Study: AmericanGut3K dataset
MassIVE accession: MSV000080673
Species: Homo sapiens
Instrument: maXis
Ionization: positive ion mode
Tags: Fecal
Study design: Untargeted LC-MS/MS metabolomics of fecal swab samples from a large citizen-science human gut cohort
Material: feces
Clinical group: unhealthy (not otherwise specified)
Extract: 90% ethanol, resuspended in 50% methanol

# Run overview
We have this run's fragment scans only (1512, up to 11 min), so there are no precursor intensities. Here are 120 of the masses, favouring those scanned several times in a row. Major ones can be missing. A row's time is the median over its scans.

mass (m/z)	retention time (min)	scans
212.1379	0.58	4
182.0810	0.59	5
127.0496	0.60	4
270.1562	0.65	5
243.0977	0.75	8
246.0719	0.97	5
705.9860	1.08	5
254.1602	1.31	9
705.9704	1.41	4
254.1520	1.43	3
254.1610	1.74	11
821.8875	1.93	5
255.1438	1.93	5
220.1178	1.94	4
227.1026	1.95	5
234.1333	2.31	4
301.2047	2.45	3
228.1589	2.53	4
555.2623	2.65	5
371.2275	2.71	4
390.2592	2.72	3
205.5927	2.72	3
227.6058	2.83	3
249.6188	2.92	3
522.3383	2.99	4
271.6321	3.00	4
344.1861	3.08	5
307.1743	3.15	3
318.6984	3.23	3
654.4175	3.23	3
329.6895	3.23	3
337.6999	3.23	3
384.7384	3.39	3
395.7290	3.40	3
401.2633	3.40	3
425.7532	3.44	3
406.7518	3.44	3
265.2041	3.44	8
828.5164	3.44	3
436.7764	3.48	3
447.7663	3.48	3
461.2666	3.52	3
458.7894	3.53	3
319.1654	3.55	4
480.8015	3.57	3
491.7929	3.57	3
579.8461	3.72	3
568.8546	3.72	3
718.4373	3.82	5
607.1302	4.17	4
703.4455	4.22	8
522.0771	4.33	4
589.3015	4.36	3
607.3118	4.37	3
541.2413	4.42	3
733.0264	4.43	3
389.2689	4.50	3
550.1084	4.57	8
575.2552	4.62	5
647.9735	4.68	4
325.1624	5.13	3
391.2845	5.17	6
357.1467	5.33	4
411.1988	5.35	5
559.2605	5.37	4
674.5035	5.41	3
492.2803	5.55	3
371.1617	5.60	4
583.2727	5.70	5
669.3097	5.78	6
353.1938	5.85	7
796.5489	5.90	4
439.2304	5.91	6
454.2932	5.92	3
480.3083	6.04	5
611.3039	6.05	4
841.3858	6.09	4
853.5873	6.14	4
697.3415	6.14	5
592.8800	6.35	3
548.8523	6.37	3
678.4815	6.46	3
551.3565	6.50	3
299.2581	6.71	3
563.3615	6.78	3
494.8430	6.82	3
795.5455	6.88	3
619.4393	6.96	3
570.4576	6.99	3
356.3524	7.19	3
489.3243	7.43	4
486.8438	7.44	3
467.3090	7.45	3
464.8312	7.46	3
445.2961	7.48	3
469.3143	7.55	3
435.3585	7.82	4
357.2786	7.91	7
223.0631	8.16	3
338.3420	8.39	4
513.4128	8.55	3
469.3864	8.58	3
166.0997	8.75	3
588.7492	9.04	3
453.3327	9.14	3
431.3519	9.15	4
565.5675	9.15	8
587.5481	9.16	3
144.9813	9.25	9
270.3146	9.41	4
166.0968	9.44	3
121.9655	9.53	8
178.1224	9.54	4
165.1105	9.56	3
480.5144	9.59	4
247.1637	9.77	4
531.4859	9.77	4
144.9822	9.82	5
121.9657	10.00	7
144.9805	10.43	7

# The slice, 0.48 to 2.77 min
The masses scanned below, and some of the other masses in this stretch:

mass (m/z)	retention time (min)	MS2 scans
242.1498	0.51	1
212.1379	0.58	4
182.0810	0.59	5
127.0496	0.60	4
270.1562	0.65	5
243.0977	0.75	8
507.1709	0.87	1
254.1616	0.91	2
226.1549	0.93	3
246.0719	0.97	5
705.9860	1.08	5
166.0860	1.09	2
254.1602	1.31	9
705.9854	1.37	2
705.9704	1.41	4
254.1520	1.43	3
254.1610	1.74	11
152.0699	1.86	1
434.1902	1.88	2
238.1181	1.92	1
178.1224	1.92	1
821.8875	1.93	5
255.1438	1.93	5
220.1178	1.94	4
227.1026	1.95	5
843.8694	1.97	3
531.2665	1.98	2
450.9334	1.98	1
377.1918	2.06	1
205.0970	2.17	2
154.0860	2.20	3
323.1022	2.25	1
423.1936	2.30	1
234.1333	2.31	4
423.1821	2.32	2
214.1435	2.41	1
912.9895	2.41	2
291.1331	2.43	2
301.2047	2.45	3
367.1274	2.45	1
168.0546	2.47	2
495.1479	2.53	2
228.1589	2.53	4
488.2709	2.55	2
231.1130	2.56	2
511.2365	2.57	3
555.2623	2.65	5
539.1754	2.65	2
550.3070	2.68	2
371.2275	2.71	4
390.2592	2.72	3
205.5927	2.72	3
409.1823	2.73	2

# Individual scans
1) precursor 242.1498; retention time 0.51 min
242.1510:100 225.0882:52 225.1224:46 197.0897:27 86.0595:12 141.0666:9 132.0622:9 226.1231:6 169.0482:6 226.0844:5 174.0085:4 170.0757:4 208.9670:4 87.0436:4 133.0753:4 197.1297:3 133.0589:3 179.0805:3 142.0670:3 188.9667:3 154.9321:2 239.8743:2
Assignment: Precursor loses NH3 to 225.1224. Best ion formula, uncertain: C11H20N3O3+. This spectrum alone may not be enough to confirm it.

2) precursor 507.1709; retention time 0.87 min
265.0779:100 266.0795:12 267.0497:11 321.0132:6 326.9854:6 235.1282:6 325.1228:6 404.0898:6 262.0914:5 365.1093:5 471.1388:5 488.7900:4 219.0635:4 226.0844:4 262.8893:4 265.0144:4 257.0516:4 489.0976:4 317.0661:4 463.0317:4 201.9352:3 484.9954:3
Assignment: Best ion formula, uncertain: C20H28N4NaO10+. Another ion of the same compound would help confirm this. (p = 0.72)

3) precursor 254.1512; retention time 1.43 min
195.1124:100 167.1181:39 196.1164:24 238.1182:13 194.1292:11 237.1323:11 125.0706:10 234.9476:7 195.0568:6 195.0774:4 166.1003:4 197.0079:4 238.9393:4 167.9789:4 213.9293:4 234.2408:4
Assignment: Precursor loses C2H4O2 to 194.1292. Small ions: 167.1181 C9H15N2O+.

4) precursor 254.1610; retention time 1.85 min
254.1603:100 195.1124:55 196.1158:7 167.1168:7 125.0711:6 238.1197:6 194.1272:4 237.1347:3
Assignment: [M+H]+ of C11H19N5O2; a weak lead is Verpacamide A, NC(N)=NCCCC1NC(=O)C2CCCN2C1=O or something close to it. (p = 0.58) Class: Carboxylic acids and derivatives.

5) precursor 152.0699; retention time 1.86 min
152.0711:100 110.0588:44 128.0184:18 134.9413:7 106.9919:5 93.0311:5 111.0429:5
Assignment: Precursor loses C2H2O to 110.0588. Likely formula C8H9NO2 ([M+H]+, ion C8H10NO2+). (p = 0.89).
Chance of each structure for C8H9NO2 [M+H]+: Acetaminophen, CC(=O)Nc1ccc(O)cc1 (0.05); N-[(E)-2-(furan-3-yl)ethenyl]acetamide, CC(=O)NC=Cc1ccoc1 (0.03); 1H-azepin-2-yl acetate, CC(=O)OC1=CC=CC=CN1 (0.03); other (0.89)

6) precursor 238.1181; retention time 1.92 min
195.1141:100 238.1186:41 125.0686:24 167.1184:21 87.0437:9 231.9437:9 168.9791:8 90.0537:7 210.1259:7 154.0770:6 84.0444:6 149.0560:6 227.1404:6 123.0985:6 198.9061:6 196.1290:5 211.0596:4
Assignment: Composition C11H16N3O3+; not identified further. Another ion of the same compound would help confirm this.

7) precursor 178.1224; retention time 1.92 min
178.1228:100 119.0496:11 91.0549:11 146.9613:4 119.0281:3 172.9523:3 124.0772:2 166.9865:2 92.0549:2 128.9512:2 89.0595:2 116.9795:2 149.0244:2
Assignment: Precursor loses C3H9N to 119.0496. Composition C11H16NO+; not identified further.

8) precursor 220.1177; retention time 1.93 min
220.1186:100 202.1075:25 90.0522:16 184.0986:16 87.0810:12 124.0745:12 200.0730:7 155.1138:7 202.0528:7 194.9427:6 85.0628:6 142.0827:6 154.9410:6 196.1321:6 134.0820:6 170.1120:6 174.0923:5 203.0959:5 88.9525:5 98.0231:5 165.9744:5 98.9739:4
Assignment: Precursor loses H2O to 202.1075. Likely formula C9H17NO5 ([M+H]+, ion C9H18NO5+).

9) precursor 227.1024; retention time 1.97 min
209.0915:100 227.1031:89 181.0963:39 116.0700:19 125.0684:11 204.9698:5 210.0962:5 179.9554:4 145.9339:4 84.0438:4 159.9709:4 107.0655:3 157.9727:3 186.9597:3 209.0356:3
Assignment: Precursor loses H2O to 209.0915, CH2O2 to 181.0963. [M+H]+ of C10H14N2O4; a weak lead is Cyclo(Pro-Glu), O=C(O)CCC1NC(=O)C2CCCN2C1=O or something close to it. (p = 0.58) Class: Carboxylic acids and derivatives. A better scan would help confirm this.

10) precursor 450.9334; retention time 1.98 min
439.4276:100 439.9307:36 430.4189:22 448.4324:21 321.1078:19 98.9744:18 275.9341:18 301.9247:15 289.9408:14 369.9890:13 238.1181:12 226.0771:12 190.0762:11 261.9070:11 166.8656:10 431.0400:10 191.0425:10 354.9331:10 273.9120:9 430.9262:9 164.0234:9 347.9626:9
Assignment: Unknown.

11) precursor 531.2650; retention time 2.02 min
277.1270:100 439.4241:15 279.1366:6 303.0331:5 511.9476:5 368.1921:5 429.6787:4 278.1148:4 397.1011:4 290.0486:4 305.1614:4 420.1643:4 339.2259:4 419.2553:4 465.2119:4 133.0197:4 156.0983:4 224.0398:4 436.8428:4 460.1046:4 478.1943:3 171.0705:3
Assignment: Likely formula C11H18N4O3 ([2M+Na]+, ion C22H36N8NaO6+). Another ion of the same compound would help confirm this. (p = 0.73)

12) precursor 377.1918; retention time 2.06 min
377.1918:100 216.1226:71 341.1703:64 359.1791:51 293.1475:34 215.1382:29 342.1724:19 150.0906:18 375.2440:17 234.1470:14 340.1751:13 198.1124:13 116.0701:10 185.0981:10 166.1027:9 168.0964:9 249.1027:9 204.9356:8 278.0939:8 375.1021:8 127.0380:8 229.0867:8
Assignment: Precursor loses H2O to 359.1791, 2 H2O to 341.1703, C6H10O5 to 215.1382. Likely formula C16H28N2O8 ([M+H]+, ion C16H29N2O8+). A better scan would help confirm this. (p = 0.88).
Chance of each structure for C16H28N2O8 [M+H]+: CC(C)C(NCC(=O)C(O)C(O)C(O)CO)C(=O)N1CCCC1C(=O)O (in silico) (0.12); other (0.88)

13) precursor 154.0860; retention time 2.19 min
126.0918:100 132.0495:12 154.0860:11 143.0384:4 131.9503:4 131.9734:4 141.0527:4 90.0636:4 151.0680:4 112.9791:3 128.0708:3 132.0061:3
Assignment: Precursor loses CO to 126.0918. Composition C8H12NO2+; not identified further. A better scan would help confirm this. (p = 0.96)

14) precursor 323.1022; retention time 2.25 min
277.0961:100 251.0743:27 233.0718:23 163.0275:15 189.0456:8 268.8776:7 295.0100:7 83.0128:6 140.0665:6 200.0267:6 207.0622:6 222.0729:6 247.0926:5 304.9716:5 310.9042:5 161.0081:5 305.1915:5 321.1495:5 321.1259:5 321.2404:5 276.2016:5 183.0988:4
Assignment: Precursor loses CH2O2 to 277.0961. Best ion formula, uncertain: C18H15N2O4+. (p = 0.61)

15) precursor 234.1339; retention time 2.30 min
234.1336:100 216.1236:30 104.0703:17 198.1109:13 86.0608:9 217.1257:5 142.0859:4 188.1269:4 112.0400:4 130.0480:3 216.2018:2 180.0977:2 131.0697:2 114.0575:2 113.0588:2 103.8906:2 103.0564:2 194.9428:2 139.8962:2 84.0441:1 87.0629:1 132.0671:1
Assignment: Precursor loses H2O to 216.1236. [M+H]+ of C10H19NO5; a weak lead is Hopantenic acid, CC(C)(CO)C(O)C(=O)NCCCC(=O)O or something close to it. (p = 0.61).
Chance of each structure for C10H19NO5 [M+H]+: Hopantenic acid, CC(C)(CO)C(O)C(=O)NCCCC(=O)O (0.33); CC(CNC(=O)C(O)C(C)(C)CO)C(=O)O (0.29); CC(CC(=O)O)NC(=O)C(O)C(C)(C)CO (0.03); other (0.35)

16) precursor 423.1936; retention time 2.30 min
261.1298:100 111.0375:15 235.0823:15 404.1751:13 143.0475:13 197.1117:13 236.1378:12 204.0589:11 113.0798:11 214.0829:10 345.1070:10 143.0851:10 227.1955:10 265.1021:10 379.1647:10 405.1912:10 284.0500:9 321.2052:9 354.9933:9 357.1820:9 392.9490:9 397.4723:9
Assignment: Small ions: 143.0851 C11H11+.

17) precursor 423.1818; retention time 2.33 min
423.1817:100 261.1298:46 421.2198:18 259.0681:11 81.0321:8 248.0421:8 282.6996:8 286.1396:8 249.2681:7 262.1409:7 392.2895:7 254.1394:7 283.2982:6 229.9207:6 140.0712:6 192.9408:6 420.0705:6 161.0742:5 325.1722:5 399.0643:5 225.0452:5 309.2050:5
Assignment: Precursor loses C6H10O5 to 261.1298. Small ions: 140.0712 C7H10NO2+.

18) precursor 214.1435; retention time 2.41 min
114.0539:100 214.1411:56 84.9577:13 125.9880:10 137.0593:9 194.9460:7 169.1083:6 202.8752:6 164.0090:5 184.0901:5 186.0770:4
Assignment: Candidate ion formulas, none certain: C11H20NO3+ 0.40.

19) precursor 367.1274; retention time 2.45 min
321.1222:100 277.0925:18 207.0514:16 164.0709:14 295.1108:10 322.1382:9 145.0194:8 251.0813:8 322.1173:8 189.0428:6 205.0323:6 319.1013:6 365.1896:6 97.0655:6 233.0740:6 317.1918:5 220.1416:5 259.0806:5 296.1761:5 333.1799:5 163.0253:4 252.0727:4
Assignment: Precursor loses CH2O2 to 321.1222. Best ion formula, uncertain: C20H19N2O5+. A better scan would help confirm this. (p = 0.74)

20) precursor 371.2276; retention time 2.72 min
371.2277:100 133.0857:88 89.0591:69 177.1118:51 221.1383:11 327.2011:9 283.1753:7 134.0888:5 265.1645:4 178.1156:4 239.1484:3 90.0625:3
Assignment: Composition C16H35O9+; not identified further. (p = 0.99) Class: Organooxygen compounds.

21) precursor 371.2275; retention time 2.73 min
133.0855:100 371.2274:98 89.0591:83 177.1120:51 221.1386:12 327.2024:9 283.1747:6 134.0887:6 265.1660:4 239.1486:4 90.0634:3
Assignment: Composition C16H35O9+; not identified further. (p = 0.99) Class: Organooxygen compounds.

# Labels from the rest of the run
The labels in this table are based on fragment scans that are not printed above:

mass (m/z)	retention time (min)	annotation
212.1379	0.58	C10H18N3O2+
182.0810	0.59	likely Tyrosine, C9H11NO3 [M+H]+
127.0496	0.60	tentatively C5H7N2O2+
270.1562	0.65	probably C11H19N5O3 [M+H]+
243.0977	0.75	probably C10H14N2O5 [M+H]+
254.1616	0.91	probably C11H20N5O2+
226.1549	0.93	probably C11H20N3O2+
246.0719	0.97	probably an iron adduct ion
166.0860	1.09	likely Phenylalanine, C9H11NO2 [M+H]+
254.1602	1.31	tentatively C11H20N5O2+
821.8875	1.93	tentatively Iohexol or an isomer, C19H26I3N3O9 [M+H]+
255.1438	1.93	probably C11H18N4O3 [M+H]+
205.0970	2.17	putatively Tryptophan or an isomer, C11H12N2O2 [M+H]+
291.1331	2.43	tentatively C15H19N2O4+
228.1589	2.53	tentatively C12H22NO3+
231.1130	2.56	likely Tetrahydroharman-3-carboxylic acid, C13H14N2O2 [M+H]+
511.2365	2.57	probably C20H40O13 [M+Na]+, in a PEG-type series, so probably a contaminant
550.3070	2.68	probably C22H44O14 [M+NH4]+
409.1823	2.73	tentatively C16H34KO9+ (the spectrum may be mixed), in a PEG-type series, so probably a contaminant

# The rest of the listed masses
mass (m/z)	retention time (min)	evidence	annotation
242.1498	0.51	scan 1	tentatively C11H20N3O3+
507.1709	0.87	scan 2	tentatively C20H28N4NaO10+
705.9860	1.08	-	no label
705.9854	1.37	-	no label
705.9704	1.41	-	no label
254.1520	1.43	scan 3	no label
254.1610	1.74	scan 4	tentatively Verpacamide A or an isomer, C11H19N5O2 [M+H]+
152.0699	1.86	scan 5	probably C8H9NO2 [M+H]+
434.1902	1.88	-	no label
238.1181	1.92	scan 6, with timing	probably [M+H-NH3]+ of the molecule that gives 255.1438 (C11H18N4O3)
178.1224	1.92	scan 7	probably C11H16NO+
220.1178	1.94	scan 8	probably C9H17NO5 [M+H]+
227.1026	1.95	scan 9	tentatively Cyclo(Pro-Glu) or an isomer, C10H14N2O4 [M+H]+
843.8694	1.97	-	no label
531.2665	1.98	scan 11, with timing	probably [2M+Na]+ of the molecule that gives 255.1438 (C11H18N4O3)
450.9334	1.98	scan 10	no label
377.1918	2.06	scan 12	probably C16H28N2O8 [M+H]+
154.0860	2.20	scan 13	probably C8H12NO2+
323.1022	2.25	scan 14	tentatively C18H15N2O4+
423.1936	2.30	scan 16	no label
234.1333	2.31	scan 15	tentatively Hopantenic acid or an isomer, C10H19NO5 [M+H]+
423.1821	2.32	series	likely an ethoxylated polymer, in a series 44.026 Da apart in neutral mass
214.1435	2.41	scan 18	no label
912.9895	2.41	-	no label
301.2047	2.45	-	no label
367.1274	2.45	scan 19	tentatively C20H19N2O5+
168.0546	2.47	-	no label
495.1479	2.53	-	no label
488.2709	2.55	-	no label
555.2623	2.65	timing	probably [M+Na]+ of the molecule that gives 550.3070 (C22H44O14)
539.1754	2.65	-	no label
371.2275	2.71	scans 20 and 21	C16H35O9+
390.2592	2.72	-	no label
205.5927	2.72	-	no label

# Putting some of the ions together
- At 1.93 min, 3 masses probably come from one molecule, C11H18N4O3: 255.1438 [M+H]+, 531.2665 [2M+Na]+ and 238.1181 [M+H-NH3]+.
- At 2.68 min, 2 masses probably come from one molecule, C22H44O14: 550.3070 [M+NH4]+ and 555.2623 [M+Na]+.